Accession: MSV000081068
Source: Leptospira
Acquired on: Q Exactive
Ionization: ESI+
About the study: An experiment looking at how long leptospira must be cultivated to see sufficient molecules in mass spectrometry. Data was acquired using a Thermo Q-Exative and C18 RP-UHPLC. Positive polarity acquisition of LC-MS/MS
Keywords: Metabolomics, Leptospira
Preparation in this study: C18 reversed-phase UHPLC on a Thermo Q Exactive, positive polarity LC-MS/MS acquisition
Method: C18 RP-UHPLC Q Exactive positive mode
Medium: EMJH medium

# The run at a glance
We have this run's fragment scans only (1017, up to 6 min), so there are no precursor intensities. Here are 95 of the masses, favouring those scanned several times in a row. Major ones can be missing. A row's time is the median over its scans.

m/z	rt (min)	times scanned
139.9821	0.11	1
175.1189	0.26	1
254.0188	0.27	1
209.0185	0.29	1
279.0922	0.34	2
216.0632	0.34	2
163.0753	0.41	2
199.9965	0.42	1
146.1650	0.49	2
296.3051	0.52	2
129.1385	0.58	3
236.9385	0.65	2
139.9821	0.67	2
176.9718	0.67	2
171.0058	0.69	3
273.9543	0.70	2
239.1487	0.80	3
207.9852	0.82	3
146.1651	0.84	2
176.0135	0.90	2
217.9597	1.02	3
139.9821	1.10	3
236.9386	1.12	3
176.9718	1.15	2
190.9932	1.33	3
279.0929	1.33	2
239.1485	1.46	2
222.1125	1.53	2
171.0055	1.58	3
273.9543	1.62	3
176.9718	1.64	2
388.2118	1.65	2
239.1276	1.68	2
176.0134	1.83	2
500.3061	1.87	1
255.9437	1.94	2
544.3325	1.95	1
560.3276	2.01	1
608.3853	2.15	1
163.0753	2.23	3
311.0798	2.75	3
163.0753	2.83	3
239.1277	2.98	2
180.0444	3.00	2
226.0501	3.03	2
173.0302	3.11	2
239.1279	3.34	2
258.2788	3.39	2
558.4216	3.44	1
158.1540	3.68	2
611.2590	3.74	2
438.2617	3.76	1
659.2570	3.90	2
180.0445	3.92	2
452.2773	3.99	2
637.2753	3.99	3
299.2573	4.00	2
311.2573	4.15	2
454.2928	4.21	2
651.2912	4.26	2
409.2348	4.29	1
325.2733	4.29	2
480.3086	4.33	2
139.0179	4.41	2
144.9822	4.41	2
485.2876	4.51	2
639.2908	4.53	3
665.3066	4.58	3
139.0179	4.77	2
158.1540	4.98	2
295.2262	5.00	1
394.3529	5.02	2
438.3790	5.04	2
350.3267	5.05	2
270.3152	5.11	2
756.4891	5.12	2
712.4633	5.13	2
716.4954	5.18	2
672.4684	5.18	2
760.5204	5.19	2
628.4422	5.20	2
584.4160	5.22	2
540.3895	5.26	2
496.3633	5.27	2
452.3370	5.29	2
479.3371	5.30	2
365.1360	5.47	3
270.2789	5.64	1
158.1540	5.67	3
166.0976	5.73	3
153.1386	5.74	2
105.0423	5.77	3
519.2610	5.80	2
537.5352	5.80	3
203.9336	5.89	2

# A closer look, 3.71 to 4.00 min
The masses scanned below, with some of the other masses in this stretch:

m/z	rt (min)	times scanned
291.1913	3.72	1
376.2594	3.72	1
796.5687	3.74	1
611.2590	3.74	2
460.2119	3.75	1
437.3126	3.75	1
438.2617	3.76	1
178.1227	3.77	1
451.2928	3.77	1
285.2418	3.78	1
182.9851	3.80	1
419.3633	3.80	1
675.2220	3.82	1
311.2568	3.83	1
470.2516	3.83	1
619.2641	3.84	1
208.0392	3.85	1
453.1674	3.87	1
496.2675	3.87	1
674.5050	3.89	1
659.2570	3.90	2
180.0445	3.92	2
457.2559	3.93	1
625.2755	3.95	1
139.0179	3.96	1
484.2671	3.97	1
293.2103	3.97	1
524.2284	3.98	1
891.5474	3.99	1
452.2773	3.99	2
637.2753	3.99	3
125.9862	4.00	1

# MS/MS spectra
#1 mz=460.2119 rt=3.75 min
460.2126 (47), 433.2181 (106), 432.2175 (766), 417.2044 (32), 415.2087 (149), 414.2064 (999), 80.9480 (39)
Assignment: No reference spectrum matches. Ranked ion formulas (unconfirmed): C20H34N3O7S+ 0.24. Precursor loses CO to 432.2175, CH2O2 to 414.2064.

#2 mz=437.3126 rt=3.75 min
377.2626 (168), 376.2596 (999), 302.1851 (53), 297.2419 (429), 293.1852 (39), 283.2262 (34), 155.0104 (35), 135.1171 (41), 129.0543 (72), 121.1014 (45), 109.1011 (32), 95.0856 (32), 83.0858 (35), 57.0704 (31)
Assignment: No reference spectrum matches. Ranked ion formulas (unconfirmed): C23H41N4O4+ 0.18.

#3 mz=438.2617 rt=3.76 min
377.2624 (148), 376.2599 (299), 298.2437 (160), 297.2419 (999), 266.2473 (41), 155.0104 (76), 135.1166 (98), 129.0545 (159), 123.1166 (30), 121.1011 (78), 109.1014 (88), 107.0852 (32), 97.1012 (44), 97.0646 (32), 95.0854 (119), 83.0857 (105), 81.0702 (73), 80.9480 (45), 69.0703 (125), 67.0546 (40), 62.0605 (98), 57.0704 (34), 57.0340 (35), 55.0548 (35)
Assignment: Fragments are those of a lysophosphatidylethanolamine. Mass fits LPE 15:1, C20H40NO7P, as [M+H]+.
Assigned peaks:
62.0605: C2H8NO+
69.0703: C5H9+
81.0702: C6H9+
83.0857: C6H11+
95.0854: C7H11+
97.1012: C7H13+
109.1014: C8H13+
121.1011: C9H13+
129.0545: C6H9O3+
135.1166: C10H15+
155.0104: C3H8O5P+
266.2473: C17H32NO+ (C3H9O6P lost)
297.2419: C18H33O3+ (C2H8NO4P lost)

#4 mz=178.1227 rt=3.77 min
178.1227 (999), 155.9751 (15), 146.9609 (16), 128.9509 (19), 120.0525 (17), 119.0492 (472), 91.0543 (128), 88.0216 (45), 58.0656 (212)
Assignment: Composition C11H16NO+; not identified further. Class: Benzene and substituted derivatives.
Possible structures for C11H16NO [M]+ (probability):
(3-formylphenyl)methyl-trimethylazanium, C[N+](C)(C)Cc1cccc(C=O)c1 0.34
(2-formylphenyl)methyl-trimethylazanium, C[N+](C)(C)Cc1ccccc1C=O 0.27
trimethyl(phenacyl)azanium, C[N+](C)(C)CC(=O)c1ccccc1 0.16
(4-formylphenyl)methyl-trimethylazanium, C[N+](C)(C)Cc1ccc(C=O)cc1 0.04
other 0.19
Assigned peaks:
58.0656: C3H8N+ (C8H8O lost)
91.0543: C7H7+ (C4H9NO lost)
119.0492: C8H7O+ (C3H9N lost)
178.1227: C11H16NO+ precursor

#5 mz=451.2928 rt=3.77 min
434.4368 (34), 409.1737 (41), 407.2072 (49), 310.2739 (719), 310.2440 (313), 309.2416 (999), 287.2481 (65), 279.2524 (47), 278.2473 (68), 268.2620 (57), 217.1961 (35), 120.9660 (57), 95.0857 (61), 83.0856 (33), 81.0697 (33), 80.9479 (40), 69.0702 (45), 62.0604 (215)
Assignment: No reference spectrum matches. Formula: undetermined. Precursor loses C2H8NO4P to 310.2739. Small ions: 95.0857 C7H11+, 62.0604 C2H8NO+.

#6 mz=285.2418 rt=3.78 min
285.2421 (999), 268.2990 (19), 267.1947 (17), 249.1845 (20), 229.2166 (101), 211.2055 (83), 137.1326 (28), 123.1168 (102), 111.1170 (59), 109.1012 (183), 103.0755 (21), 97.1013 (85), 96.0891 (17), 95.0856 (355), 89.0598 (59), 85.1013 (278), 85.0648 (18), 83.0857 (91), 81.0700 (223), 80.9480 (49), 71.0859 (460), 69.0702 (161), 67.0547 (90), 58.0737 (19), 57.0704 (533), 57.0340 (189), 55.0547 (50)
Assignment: Composition C17H33O3+; not identified further. Class: Glycerolipids.
Assigned peaks:
55.0547: C4H7+
57.0340: C3H5O+
57.0704: C4H9+
67.0547: C5H7+
69.0702: C5H9+
71.0859: C5H11+
81.0700: C6H9+
83.0857: C6H11+
85.1013: C6H13+
95.0856: C7H11+ (C10H22O3 lost)
97.1013: C7H13+ (C10H20O3 lost)
109.1012: C8H13+ (C9H20O3 lost)
111.1170: C8H15+ (C9H18O3 lost)
123.1168: C9H15+ (C8H18O3 lost)
137.1326: C10H17+ (C7H16O3 lost)
211.2055: C14H27O+ (C3H6O2 lost)
229.2166: C14H29O2+ (C3H4O lost)
285.2421: C17H33O3+ precursor

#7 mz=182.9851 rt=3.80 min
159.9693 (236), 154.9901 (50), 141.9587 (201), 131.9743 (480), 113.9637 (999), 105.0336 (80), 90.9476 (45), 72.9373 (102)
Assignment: Reads as inorganic or metal-containing ion.

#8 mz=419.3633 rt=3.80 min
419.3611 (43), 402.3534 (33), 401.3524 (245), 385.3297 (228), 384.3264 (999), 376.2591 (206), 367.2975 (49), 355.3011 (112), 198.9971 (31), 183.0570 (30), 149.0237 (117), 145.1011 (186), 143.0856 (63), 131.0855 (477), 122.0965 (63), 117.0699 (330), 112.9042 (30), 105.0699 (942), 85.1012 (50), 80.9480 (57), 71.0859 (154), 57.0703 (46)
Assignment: Composition C26H47N2O2+; not identified further.
Assigned peaks:
57.0703: C4H9+
71.0859: C5H11+
85.1012: C6H13+
105.0699: C8H9+
117.0699: C9H9+
122.0965: C8H12N+
131.0855: C10H11+
143.0856: C11H11+
145.1011: C11H13+
355.3011: C25H39O+
384.3264: C26H42NO+ (H2O + NH3 lost)
401.3524: C26H45N2O+ (H2O lost)
419.3611: C26H47N2O2+ precursor

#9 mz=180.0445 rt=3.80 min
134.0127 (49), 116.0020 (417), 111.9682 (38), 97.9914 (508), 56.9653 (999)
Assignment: Probably not a sample metabolite as such: calcium adduct ion, CaC6H10N3O+.

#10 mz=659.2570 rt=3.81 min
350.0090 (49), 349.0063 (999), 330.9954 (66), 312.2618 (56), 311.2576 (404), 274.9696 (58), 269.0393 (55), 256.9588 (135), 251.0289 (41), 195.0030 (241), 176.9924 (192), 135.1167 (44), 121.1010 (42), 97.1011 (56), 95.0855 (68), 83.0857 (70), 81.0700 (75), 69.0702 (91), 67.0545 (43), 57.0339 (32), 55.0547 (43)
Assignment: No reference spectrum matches. Formula: undetermined. Small ions: 97.1011 C7H13+, 95.0855 C7H11+, 83.0857 C6H11+, 81.0700 C6H9+, 69.0702 C5H9+.

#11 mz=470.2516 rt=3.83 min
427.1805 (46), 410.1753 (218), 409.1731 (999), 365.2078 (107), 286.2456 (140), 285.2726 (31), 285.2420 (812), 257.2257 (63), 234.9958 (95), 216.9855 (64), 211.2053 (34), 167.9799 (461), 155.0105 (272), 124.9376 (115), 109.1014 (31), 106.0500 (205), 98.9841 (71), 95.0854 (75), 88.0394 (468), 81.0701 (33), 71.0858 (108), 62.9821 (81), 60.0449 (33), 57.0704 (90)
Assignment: Composition C20H41NO9P+; not identified further. Class: Glycerophospholipids.
Assigned peaks:
57.0704: C4H9+
71.0858: C5H11+
88.0394: C3H6NO2+
95.0854: C7H11+
98.9841: H4O4P+
106.0500: C3H8NO3+
155.0105: C3H8O5P+
257.2257: C19H29+
285.2420: C17H33O3+ (C3H8NO6P lost)
365.2078: C17H34O6P+ (C3H7NO3 lost)

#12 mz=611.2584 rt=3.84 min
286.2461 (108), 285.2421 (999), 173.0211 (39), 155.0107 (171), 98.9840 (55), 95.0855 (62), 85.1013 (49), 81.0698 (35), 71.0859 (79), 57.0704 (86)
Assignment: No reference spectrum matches. Formula: undetermined. Small ions: 95.0855 C7H11+, 71.0859 C5H11+, 57.0704 C4H9+.

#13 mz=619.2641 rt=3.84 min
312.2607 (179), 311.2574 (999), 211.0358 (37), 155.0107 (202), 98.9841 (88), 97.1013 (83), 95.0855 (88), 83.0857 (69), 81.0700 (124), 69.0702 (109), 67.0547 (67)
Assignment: Best ion formula, uncertain: C25H49O13P2+. Class: Glycerophospholipids.
Assigned peaks:
67.0547: C5H7+
69.0702: C5H9+
81.0700: C6H9+
83.0857: C6H11+
95.0855: C7H11+
97.1013: C7H13+
98.9841: H4O4P+
155.0107: C3H8O5P+
311.2574: C19H35O3+

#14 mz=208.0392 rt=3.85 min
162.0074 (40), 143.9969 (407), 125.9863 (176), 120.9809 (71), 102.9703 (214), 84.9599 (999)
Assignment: Probably not a sample metabolite as such: calcium adduct ion, CaC7H10N3O2+.

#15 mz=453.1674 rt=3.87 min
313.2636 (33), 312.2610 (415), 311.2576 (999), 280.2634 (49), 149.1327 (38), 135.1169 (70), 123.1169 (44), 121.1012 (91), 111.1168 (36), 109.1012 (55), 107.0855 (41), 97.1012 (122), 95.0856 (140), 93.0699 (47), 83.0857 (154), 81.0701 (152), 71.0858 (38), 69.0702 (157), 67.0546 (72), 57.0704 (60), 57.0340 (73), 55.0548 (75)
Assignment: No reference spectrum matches. Formula: undetermined. Small ions: 135.1169 C10H15+, 121.1012 C9H13+, 109.1012 C8H13+, 97.1012 C7H13+, 95.0856 C7H11+, 83.0857 C6H11+, 81.0701 C6H9+, 69.0702 C5H9+, 67.0546 C5H7+, 57.0704 C4H9+, 57.0340 C3H5O+, 55.0548 C4H7+.

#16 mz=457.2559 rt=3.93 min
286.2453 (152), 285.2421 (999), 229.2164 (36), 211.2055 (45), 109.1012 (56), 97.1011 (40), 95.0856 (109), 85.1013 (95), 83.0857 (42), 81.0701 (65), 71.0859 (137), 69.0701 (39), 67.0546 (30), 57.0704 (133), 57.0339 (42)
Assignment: Tentatively the lipid LPG 14:0 (C20H41O9P, [M+H]+).
Assigned peaks:
57.0339: C3H5O+
57.0704: C4H9+
71.0859: C5H11+
81.0701: C6H9+
83.0857: C6H11+
85.1013: C6H13+
95.0856: C7H11+
97.1011: C7H13+
109.1012: C8H13+
211.2055: C14H27O+
285.2421: C17H33O3+ (C3H9O6P lost)

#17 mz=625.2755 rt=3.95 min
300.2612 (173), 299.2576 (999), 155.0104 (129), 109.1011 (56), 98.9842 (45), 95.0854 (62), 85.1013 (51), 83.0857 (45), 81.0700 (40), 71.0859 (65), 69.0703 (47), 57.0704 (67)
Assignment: Best ion formula, uncertain: C24H51O14P2+. Class: Glycerophospholipids.
Assigned peaks:
57.0704: C4H9+
69.0703: C5H9+
71.0859: C5H11+
83.0857: C6H11+
85.1013: C6H13+
95.0854: C7H11+
98.9842: H4O4P+
109.1011: C8H13+
155.0104: C3H8O5P+
299.2576: C18H35O3+

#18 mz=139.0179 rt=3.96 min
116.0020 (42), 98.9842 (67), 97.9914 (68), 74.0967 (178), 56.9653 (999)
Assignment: Reads as inorganic or metal-containing ion.

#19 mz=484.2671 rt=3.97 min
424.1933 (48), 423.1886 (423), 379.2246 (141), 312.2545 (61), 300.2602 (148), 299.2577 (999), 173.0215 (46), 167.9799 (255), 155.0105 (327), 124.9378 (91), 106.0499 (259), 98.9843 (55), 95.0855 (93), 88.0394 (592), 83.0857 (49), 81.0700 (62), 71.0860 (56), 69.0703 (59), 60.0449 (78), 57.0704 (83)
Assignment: Tentatively the lipid LPS 15:0 (C21H42NO9P, [M+H]+). A better scan would help confirm this.
Assigned peaks:
57.0704: C4H9+
60.0449: C2H6NO+
69.0703: C5H9+
71.0860: C5H11+
81.0700: C6H9+
83.0857: C6H11+
88.0394: C3H6NO2+
95.0855: C7H11+
98.9843: H4O4P+
106.0499: C3H8NO3+
155.0105: C3H8O5P+
173.0215: C3H10O6P+
299.2577: C18H35O3+ (C3H8NO6P lost)
312.2545: C18H34NO3+ (C3H9O6P lost)
379.2246: C18H36O6P+ (C3H7NO3 lost)

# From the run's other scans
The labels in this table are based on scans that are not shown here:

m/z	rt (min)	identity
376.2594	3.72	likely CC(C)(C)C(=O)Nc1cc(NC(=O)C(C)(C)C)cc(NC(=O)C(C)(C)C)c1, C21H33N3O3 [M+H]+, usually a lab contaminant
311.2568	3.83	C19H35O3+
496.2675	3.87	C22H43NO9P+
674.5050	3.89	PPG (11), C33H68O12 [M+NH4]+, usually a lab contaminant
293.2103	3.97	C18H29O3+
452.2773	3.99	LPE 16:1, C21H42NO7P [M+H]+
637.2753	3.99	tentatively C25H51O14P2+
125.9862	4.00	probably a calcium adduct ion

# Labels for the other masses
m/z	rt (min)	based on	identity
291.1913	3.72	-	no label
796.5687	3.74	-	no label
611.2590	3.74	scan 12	no label
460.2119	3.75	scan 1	no label
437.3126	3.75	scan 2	no label
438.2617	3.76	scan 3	LPE 15:1, C20H40NO7P [M+H]+
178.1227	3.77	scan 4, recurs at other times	C11H16NO+ (perhaps background, or a peak's tail)
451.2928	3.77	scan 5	no label
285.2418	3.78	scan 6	C17H33O3+
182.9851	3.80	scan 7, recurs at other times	probably an inorganic or metal-containing ion (perhaps background, or a peak's tail)
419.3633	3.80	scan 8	C26H47N2O2+
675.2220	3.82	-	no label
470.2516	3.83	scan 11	C20H41NO9P+
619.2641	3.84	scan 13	tentatively C25H49O13P2+
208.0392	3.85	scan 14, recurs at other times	probably a calcium adduct ion (perhaps background, or a peak's tail)
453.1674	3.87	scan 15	no label
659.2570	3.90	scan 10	no label
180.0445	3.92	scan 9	probably a calcium adduct ion
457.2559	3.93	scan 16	tentatively LPG 14:0, C20H41O9P [M+H]+
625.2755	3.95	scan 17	tentatively C24H51O14P2+
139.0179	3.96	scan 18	probably an inorganic or metal-containing ion
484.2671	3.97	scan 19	tentatively LPS 15:0, C21H42NO9P [M+H]+
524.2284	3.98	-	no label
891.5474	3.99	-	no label